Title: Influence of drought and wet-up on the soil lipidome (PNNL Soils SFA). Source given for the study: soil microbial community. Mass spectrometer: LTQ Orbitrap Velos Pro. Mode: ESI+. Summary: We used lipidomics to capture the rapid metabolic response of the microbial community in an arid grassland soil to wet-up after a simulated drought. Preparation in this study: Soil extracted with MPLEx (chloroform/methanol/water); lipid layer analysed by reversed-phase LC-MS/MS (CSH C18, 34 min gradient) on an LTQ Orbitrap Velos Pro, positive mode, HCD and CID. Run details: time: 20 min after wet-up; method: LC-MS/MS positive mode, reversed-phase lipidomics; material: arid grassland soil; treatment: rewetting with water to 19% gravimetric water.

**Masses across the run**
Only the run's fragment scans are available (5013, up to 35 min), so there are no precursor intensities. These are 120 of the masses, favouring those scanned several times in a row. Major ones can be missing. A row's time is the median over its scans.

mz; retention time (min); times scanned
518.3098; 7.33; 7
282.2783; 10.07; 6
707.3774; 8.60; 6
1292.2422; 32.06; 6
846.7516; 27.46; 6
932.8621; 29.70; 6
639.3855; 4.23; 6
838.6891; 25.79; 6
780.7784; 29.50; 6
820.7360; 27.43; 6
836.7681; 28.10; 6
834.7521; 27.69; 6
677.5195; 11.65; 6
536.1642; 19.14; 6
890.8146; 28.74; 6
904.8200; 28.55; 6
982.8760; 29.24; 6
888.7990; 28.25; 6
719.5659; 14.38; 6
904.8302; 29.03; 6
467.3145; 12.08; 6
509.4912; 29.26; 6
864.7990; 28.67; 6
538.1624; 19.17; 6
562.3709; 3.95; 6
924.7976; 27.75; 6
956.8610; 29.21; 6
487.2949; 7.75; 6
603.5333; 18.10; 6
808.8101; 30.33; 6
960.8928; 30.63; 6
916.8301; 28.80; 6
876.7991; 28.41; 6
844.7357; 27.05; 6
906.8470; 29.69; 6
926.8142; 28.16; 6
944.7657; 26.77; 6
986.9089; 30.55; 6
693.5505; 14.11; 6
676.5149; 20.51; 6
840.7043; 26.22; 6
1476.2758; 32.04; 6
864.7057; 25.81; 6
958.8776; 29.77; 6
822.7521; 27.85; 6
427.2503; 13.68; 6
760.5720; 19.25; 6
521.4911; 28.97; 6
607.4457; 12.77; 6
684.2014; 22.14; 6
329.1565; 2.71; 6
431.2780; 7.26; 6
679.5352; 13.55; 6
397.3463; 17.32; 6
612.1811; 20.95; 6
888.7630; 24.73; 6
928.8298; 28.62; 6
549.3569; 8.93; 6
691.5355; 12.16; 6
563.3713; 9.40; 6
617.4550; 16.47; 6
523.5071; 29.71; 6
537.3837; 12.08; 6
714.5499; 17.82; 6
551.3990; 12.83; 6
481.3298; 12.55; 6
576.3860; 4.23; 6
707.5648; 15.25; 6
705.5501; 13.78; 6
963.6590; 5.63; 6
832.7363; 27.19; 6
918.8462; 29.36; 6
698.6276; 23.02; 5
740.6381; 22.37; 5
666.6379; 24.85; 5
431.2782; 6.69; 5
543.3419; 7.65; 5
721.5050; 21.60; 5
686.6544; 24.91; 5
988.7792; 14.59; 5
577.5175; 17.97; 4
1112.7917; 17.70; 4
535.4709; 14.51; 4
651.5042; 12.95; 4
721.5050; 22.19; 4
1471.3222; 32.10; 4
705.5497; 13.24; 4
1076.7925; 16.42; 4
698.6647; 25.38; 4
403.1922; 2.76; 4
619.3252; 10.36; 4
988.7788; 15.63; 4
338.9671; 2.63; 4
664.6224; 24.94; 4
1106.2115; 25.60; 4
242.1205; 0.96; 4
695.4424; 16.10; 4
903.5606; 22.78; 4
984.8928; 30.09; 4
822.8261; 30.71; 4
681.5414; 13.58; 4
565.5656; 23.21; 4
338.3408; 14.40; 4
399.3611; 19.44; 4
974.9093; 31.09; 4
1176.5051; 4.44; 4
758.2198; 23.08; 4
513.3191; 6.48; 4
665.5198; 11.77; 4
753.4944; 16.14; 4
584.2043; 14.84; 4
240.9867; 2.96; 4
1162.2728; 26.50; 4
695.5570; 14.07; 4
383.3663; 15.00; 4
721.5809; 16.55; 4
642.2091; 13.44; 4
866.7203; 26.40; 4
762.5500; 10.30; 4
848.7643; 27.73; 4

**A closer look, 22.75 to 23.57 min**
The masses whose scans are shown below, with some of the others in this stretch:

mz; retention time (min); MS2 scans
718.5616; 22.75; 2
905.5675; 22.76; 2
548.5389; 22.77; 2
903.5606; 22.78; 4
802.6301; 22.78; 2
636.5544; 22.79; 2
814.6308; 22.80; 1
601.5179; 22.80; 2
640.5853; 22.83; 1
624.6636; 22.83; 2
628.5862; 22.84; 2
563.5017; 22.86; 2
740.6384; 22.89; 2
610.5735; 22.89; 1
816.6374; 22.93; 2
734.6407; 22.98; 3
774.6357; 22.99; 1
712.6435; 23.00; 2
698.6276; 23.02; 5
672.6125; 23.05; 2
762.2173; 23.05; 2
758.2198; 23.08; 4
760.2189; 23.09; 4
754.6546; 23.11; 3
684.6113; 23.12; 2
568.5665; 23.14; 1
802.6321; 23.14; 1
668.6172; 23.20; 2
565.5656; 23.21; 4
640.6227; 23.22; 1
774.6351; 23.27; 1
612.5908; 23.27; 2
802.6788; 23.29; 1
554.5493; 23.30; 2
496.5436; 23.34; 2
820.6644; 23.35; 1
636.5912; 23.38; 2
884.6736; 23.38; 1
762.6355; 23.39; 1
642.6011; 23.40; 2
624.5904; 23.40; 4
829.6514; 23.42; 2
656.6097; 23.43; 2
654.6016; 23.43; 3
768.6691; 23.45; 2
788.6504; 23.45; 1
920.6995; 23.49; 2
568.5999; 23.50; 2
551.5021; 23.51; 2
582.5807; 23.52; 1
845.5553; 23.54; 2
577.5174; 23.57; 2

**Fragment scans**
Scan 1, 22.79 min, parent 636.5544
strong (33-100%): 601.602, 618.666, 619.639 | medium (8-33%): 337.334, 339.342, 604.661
Ion formula probably C39H74NO5+. This scan alone may not settle the call. Much of the strong signal is not assigned to this ion.

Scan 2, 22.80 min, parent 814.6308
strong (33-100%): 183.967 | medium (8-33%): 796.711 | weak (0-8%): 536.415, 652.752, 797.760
Ion formula probably C46H89NO8P+. This scan alone may not settle the call. Much of the strong signal is not assigned to this ion.

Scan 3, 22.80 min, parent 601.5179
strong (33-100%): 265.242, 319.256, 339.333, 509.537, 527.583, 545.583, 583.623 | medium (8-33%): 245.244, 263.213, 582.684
Ion formula probably C39H69O4+. This scan alone may not settle the call. Much of the strong signal is not assigned to this ion.

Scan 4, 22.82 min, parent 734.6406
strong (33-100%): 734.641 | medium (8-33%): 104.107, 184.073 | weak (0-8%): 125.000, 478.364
A weak lead: PC O-34:0, C42H88NO6P, [M+H]+.
Peak assignments:
104.107 C5H14NO+
184.073 C5H15NO4P+
734.641 C42H89NO6P+ precursor

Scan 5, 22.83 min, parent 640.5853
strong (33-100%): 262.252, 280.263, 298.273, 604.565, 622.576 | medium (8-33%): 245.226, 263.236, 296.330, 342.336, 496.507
A weak lead: Cer 39:1;O4, C39H77NO5, [M+H]+.
Peak assignments:
245.226 C18H29+
262.252 C18H32N+
263.236 C18H31O+
280.263 C18H34NO+
296.330 C20H42N+
298.273 C18H36NO2+
342.336 C21H44NO2+
496.507 C32H66NO2+
604.565 C39H74NO3+ (loss of 2 H2O)
622.576 C39H76NO4+ (loss of H2O)

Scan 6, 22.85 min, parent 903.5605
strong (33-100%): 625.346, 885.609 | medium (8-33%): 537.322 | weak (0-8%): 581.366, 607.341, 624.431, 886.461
Ion formula probably C55H75N4O7+. This scan alone may not settle the call.

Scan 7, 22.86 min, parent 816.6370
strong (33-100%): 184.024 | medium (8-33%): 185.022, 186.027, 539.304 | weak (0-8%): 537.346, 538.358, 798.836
Ion formula probably C46H89NO8P+. What was isolated is the M+2 isotope of that ion.

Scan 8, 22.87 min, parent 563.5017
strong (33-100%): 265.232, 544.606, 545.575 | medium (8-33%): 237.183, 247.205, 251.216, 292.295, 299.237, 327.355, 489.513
Composition C36H67O4+; not identified further. This scan alone may not settle the call.

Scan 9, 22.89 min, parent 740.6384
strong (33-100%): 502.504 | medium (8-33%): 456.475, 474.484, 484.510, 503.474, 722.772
Composition C44H86NO7+; not identified further. This scan alone may not settle the call.

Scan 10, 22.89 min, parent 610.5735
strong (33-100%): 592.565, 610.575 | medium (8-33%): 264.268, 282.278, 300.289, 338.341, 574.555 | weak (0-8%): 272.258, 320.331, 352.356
Ion formula probably C38H76NO4+.
Peak assignments:
264.268 C18H34N+
272.258 C16H34NO2+
282.278 C18H36NO+
300.289 C18H38NO2+
320.331 C22H42N+
338.341 C22H44NO+
352.356 C23H46NO+
574.555 C38H72NO2+ (loss of 2 H2O)
592.565 C38H74NO3+ (loss of H2O)
610.575 C38H76NO4+ precursor

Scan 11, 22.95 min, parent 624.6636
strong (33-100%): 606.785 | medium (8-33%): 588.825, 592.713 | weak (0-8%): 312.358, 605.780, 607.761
Likely inorganic or metal-containing ion. This scan alone may not settle the call.

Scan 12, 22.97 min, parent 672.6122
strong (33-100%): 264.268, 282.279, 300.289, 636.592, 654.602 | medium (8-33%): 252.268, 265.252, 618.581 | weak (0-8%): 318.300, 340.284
A weak lead: Cer 40:0;O5, C40H81NO6, [M+H]+.
Peak assignments:
252.268 C17H34N+
264.268 C18H34N+
265.252 C18H33O+
282.279 C18H36NO+
300.289 C18H38NO2+
318.300 C18H40NO3+
340.284 C20H38NO3+
618.581 C40H76NO3+ (loss of 3 H2O)
636.592 C40H78NO4+ (loss of 2 H2O)
654.602 C40H80NO5+ (loss of H2O)

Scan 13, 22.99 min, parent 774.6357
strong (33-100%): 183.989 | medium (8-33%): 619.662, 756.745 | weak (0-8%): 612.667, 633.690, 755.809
Ion formula probably C44H89NO7P+. This scan alone may not settle the call.

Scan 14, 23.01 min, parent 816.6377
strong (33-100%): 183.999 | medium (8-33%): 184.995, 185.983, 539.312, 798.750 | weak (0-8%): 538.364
Ion formula probably C46H89NO8P+. What was isolated is the M+2 isotope of that ion.

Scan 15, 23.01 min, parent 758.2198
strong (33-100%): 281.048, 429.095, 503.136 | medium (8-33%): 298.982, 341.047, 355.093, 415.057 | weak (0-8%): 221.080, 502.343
Likely siloxane background ion. This scan alone may not settle the call.

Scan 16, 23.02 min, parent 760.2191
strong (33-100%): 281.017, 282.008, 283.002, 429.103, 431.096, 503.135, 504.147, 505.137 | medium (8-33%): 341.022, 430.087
Likely siloxane background ion. This scan alone may not settle the call.

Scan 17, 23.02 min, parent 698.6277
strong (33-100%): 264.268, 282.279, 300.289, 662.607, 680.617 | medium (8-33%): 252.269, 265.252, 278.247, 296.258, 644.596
Ion C42H84NO6+, likely [M+H]+ of C42H83NO6; structure open. Likely class: Sphingolipids.
Peak assignments:
252.269 C17H34N+
264.268 C18H34N+
265.252 C18H33O+
278.247 C18H32NO+
282.279 C18H36NO+
296.258 C18H34NO2+
300.289 C18H38NO2+
644.596 C42H78NO3+ (loss of 3 H2O)
662.607 C42H80NO4+ (loss of 2 H2O)
680.617 C42H82NO5+ (loss of H2O)

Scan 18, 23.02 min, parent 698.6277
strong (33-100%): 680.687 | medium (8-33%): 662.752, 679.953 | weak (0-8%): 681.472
Ion formula probably C42H84NO6+. Much of the strong signal is not assigned to this ion.

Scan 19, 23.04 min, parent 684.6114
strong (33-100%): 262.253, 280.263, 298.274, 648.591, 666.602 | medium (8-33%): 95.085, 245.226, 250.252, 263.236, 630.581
A weak lead: Cer 41:1;O5, C41H81NO6, [M+H]+.
Peak assignments:
95.085 C7H11+
245.226 C18H29+
250.252 C17H32N+
262.253 C18H32N+
263.236 C18H31O+
280.263 C18H34NO+
298.274 C18H36NO2+
630.581 C41H76NO3+ (loss of 3 H2O)
648.591 C41H78NO4+ (loss of 2 H2O)
666.602 C41H80NO5+ (loss of H2O)

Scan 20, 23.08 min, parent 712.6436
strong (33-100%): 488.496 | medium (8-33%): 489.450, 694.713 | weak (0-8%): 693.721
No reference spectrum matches. Formula candidates: C43H86NO6+ 0.62. The first would be C43H82O6 as [M+NH4]+.

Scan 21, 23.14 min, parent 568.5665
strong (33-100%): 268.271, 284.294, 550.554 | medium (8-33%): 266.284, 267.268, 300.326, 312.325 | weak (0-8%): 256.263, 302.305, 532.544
Probably Cer 36:0;O2, C36H73NO3, as [M+H]+.
Peak assignments:
256.263 C16H34NO+
266.284 C18H36N+
267.268 C18H35O+
284.294 C18H38NO+
300.326 C19H42NO+
302.305 C18H40NO2+
312.325 C20H42NO+
532.544 C36H70NO+ (loss of 2 H2O)
550.554 C36H72NO2+ (loss of H2O)

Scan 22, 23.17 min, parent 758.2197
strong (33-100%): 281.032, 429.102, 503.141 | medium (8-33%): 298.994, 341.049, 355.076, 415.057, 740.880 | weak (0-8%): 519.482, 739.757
Likely siloxane background ion. This scan alone may not settle the call.

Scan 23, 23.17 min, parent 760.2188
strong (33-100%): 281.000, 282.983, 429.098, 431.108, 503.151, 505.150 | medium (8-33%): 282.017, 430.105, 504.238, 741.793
Likely siloxane background ion. This scan alone may not settle the call.

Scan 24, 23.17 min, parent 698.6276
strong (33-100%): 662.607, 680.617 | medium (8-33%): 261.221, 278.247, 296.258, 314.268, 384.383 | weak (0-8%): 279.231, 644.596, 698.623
Ion C42H84NO6+, likely [M+H]+ of C42H83NO6; structure open.
Peak assignments:
261.221 C18H29O+
278.247 C18H32NO+
279.231 C18H31O2+
296.258 C18H34NO2+
314.268 C18H36NO3+
384.383 C24H50NO2+
644.596 C42H78NO3+ (loss of 3 H2O)
662.607 C42H80NO4+ (loss of 2 H2O)
680.617 C42H82NO5+ (loss of H2O)
698.623 C42H84NO6+ precursor

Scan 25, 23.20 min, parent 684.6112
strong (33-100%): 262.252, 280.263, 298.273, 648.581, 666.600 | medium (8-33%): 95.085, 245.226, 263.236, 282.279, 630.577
A weak lead: Cer 41:1;O5, C41H81NO6, [M+H]+.
Peak assignments:
95.085 C7H11+
245.226 C18H29+
262.252 C18H32N+
263.236 C18H31O+
280.263 C18H34NO+
282.279 C18H36NO+
298.273 C18H36NO2+
666.600 C41H80NO5+ (loss of H2O)

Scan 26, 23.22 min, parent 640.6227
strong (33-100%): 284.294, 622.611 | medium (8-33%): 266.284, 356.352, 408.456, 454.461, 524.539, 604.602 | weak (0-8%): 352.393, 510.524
Level 3: C40H81NO4 | [M+H]+ | Cer 40:0;O3 or isomer.
Peak assignments:
266.284 C18H36N+
284.294 C18H38NO+
356.352 C22H46NO2+
604.602 C40H78NO2+ (loss of 2 H2O)
622.611 C40H80NO3+ (loss of H2O)

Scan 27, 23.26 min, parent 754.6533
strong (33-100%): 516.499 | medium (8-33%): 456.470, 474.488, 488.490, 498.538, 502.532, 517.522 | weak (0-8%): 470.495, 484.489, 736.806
Ion C45H88NO7+, likely [M+H]+ of C45H87NO7; structure open. This scan alone may not settle the call.
Peak assignments:
456.470 C33H60+•
502.532 C35H68N+
516.499 C31H66NO4+

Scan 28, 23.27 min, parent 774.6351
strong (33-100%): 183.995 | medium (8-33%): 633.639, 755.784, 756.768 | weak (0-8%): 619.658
Ion formula probably C44H89NO7P+. This scan alone may not settle the call.

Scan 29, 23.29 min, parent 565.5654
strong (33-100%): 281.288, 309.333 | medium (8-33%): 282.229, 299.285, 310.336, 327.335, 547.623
Composition C36H73N2O2+; not identified further. This scan alone may not settle the call. Much of the strong signal is not assigned to this ion.

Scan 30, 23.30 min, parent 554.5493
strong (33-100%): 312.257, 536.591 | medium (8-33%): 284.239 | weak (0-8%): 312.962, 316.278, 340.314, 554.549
Composition C35H72NO3+; not identified further. This scan alone may not settle the call. Much of the strong signal is not assigned to this ion.

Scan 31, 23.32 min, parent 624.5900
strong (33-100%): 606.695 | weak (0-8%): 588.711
Ion formula probably C39H78NO4+. Much of the strong signal is not assigned to this ion.

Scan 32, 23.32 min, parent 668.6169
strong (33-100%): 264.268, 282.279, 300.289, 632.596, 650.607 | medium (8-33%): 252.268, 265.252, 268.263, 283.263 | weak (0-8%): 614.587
Lipid Cer 41:1;O4 (C41H81NO5, [M+H]+); chains and positions are not fixed.
Peak assignments:
252.268 C17H34N+
264.268 C18H34N+
265.252 C18H33O+
268.263 C17H34NO+
282.279 C18H36NO+
283.263 C18H35O2+
300.289 C18H38NO2+
614.587 C41H76NO2+ (loss of 3 H2O)
632.596 C41H78NO3+ (loss of 2 H2O)
650.607 C41H80NO4+ (loss of H2O)

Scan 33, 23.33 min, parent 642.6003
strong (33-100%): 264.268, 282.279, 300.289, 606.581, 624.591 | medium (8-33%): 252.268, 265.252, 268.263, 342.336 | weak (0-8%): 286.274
Lipid Cer 39:0;O4 (C39H79NO5, [M+H]+); chains and positions are not fixed.
Peak assignments:
252.268 C17H34N+
264.268 C18H34N+
265.252 C18H33O+
268.263 C17H34NO+
282.279 C18H36NO+
286.274 C17H36NO2+
300.289 C18H38NO2+
342.336 C21H44NO2+
606.581 C39H76NO3+ (loss of 2 H2O)
624.591 C39H78NO4+ (loss of H2O)

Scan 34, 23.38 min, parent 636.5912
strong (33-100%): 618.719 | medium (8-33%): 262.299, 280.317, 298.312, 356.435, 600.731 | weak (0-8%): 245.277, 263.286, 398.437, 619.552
Composition C40H78NO4+; not identified further. This scan alone may not settle the call. Much of the strong signal is not assigned to this ion.

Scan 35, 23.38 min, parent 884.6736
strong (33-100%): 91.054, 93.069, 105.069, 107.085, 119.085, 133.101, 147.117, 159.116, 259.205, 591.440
Lipid: TG 54:12 (C57H86O6, [M+NH4]+).
Peak assignments:
91.054 C7H7+
93.069 C7H9+
105.069 C8H9+
107.085 C8H11+
119.085 C9H11+
133.101 C10H13+
147.117 C11H15+
159.116 C12H15+
259.205 C18H27O+
591.440 C39H59O4+

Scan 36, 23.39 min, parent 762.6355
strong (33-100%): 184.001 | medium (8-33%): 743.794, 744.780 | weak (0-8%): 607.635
Ion formula probably C43H89NO7P+. This scan alone may not settle the call.
Peak assignments:
184.001 C3H7NO6P+

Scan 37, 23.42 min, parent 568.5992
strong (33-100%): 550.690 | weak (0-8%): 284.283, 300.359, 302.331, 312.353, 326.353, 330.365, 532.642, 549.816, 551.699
Likely inorganic or metal-containing ion. This scan alone may not settle the call.

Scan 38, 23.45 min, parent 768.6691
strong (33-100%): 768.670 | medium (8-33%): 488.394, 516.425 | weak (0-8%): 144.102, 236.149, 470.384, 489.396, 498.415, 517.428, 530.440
DGTS 36:0, C46H89NO7, [M+H]+; DGTS or DGTA betaine lipid by its class-specific fragments.
Peak assignments:
236.149 C10H22NO5+
470.384 C27H52NO5+
488.394 C27H54NO6+
498.415 C29H56NO5+
516.425 C29H58NO6+
530.440 C30H60NO6+
768.670 C46H90NO7+ precursor

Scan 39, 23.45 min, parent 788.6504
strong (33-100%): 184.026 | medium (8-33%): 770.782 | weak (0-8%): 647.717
Ion formula probably C45H91NO7P+. This scan alone may not settle the call.

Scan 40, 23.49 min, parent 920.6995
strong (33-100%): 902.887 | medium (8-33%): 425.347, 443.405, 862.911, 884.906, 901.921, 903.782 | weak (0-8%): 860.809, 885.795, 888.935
Ion formula probably C50H98NO13+. This scan alone may not settle the call. Much of the strong signal is not assigned to this ion.

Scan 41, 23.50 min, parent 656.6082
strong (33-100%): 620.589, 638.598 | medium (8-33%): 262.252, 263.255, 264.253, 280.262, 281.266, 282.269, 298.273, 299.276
Ion formula probably C40H80NO5+. What was isolated is the M+2 isotope of that ion.

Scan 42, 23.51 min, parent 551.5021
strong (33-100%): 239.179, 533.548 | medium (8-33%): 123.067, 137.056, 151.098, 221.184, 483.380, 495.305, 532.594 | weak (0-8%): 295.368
Composition C35H67O4+; not identified further. This scan alone may not settle the call.

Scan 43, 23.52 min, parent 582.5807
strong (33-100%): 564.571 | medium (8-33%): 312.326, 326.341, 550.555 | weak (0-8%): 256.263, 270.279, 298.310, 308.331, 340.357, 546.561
Ion C37H76NO3+, likely [M+H]+ of C37H75NO3; structure open.
Peak assignments:
256.263 C16H34NO+
270.279 C17H36NO+
298.310 C19H40NO+
308.331 C21H42N+
312.326 C20H42NO+
326.341 C21H44NO+
340.357 C22H46NO+
546.561 C37H72NO+ (loss of 2 H2O)
550.555 C36H72NO2+ (loss of CH4O)
564.571 C37H74NO2+ (loss of H2O)

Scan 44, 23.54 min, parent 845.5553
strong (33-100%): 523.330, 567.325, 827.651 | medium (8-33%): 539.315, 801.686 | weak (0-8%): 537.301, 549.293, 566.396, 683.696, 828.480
Ion formula probably C53H73N4O5+. This scan alone may not settle the call.
Peak assignments:
523.330 C35H43N2O2+
567.325 C41H43O2+

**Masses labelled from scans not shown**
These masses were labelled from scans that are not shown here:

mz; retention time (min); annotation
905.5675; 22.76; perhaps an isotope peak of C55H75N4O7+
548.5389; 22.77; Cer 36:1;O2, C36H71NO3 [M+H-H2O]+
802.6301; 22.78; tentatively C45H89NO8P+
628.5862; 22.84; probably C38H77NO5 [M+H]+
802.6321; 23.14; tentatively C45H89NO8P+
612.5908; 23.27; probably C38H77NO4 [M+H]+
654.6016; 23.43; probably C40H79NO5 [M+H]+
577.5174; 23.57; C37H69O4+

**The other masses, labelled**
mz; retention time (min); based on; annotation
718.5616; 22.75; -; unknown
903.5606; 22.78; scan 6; tentatively C55H75N4O7+
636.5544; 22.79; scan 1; tentatively C39H74NO5+ (the spectrum may be mixed)
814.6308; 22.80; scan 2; tentatively C46H89NO8P+ (the spectrum may be mixed)
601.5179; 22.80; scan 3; tentatively C39H69O4+ (the spectrum may be mixed)
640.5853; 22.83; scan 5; tentatively Cer 39:1;O4, C39H77NO5 [M+H]+
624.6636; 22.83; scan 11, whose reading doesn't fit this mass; unknown
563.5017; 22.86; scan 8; probably C36H67O4+
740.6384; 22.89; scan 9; probably C44H86NO7+
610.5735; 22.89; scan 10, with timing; probably [M+H-H2O]+ of the molecule that gives 628.5862 (C38H77NO5)
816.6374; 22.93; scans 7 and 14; perhaps an isotope peak of C46H89NO8P+
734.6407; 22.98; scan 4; tentatively PC O-34:0, C42H88NO6P [M+H]+
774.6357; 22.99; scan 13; tentatively C44H89NO7P+
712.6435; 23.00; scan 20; unknown
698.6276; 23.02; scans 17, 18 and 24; probably C42H83NO6 [M+H]+
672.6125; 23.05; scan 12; tentatively Cer 40:0;O5, C40H81NO6 [M+H]+
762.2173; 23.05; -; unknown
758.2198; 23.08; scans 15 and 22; probably a siloxane background ion
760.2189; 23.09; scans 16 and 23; probably a siloxane background ion
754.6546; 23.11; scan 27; probably C45H87NO7 [M+H]+
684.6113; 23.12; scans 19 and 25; tentatively Cer 41:1;O5, C41H81NO6 [M+H]+
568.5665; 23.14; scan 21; likely Cer 36:0;O2, C36H73NO3 [M+H]+
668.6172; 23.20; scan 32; Cer 41:1;O4, C41H81NO5 [M+H]+
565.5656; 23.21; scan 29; probably C36H73N2O2+ (the spectrum may be mixed)
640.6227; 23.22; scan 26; tentatively Cer 40:0;O3 or an isomer, C40H81NO4 [M+H]+
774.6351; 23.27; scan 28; tentatively C44H89NO7P+
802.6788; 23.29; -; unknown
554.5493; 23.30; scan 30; probably C35H72NO3+ (the spectrum may be mixed)
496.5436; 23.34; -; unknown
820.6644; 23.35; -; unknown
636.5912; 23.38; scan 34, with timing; probably [M+H-H2O]+ of the molecule that gives 654.6016 (C40H79NO5)
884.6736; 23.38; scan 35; TG 54:12, C57H86O6 [M+NH4]+
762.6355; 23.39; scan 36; tentatively C43H89NO7P+
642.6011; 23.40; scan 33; Cer 39:0;O4, C39H79NO5 [M+H]+
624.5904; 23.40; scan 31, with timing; probably [M+H-H2O]+ of the molecule that gives 642.6011 (Cer 39:0;O4)
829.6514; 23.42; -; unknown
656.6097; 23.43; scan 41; perhaps an isotope peak of C40H80NO5+
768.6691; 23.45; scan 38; DGTS 36:0, C46H89NO7 [M+H]+
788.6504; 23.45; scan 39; tentatively C45H91NO7P+
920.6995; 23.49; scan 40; tentatively C50H98NO13+ (the spectrum may be mixed)
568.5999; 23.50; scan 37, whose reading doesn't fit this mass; unknown
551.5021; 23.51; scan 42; probably C35H67O4+
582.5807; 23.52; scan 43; probably C37H75NO3 [M+H]+
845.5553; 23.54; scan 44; tentatively C53H73N4O5+

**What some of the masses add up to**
- At 22.84 min, 2 masses probably come from one molecule, C38H77NO5: 628.5862 [M+H]+ and 610.5735 [M+H-H2O]+.
- At 23.40 min, 2 masses probably come from one molecule, Cer 39:0;O4 (C39H79NO5): 642.6011 [M+H]+ and 624.5904 [M+H-H2O]+.
- At 23.43 min, 2 masses probably come from one molecule, C40H79NO5: 654.6016 [M+H]+ and 636.5912 [M+H-H2O]+.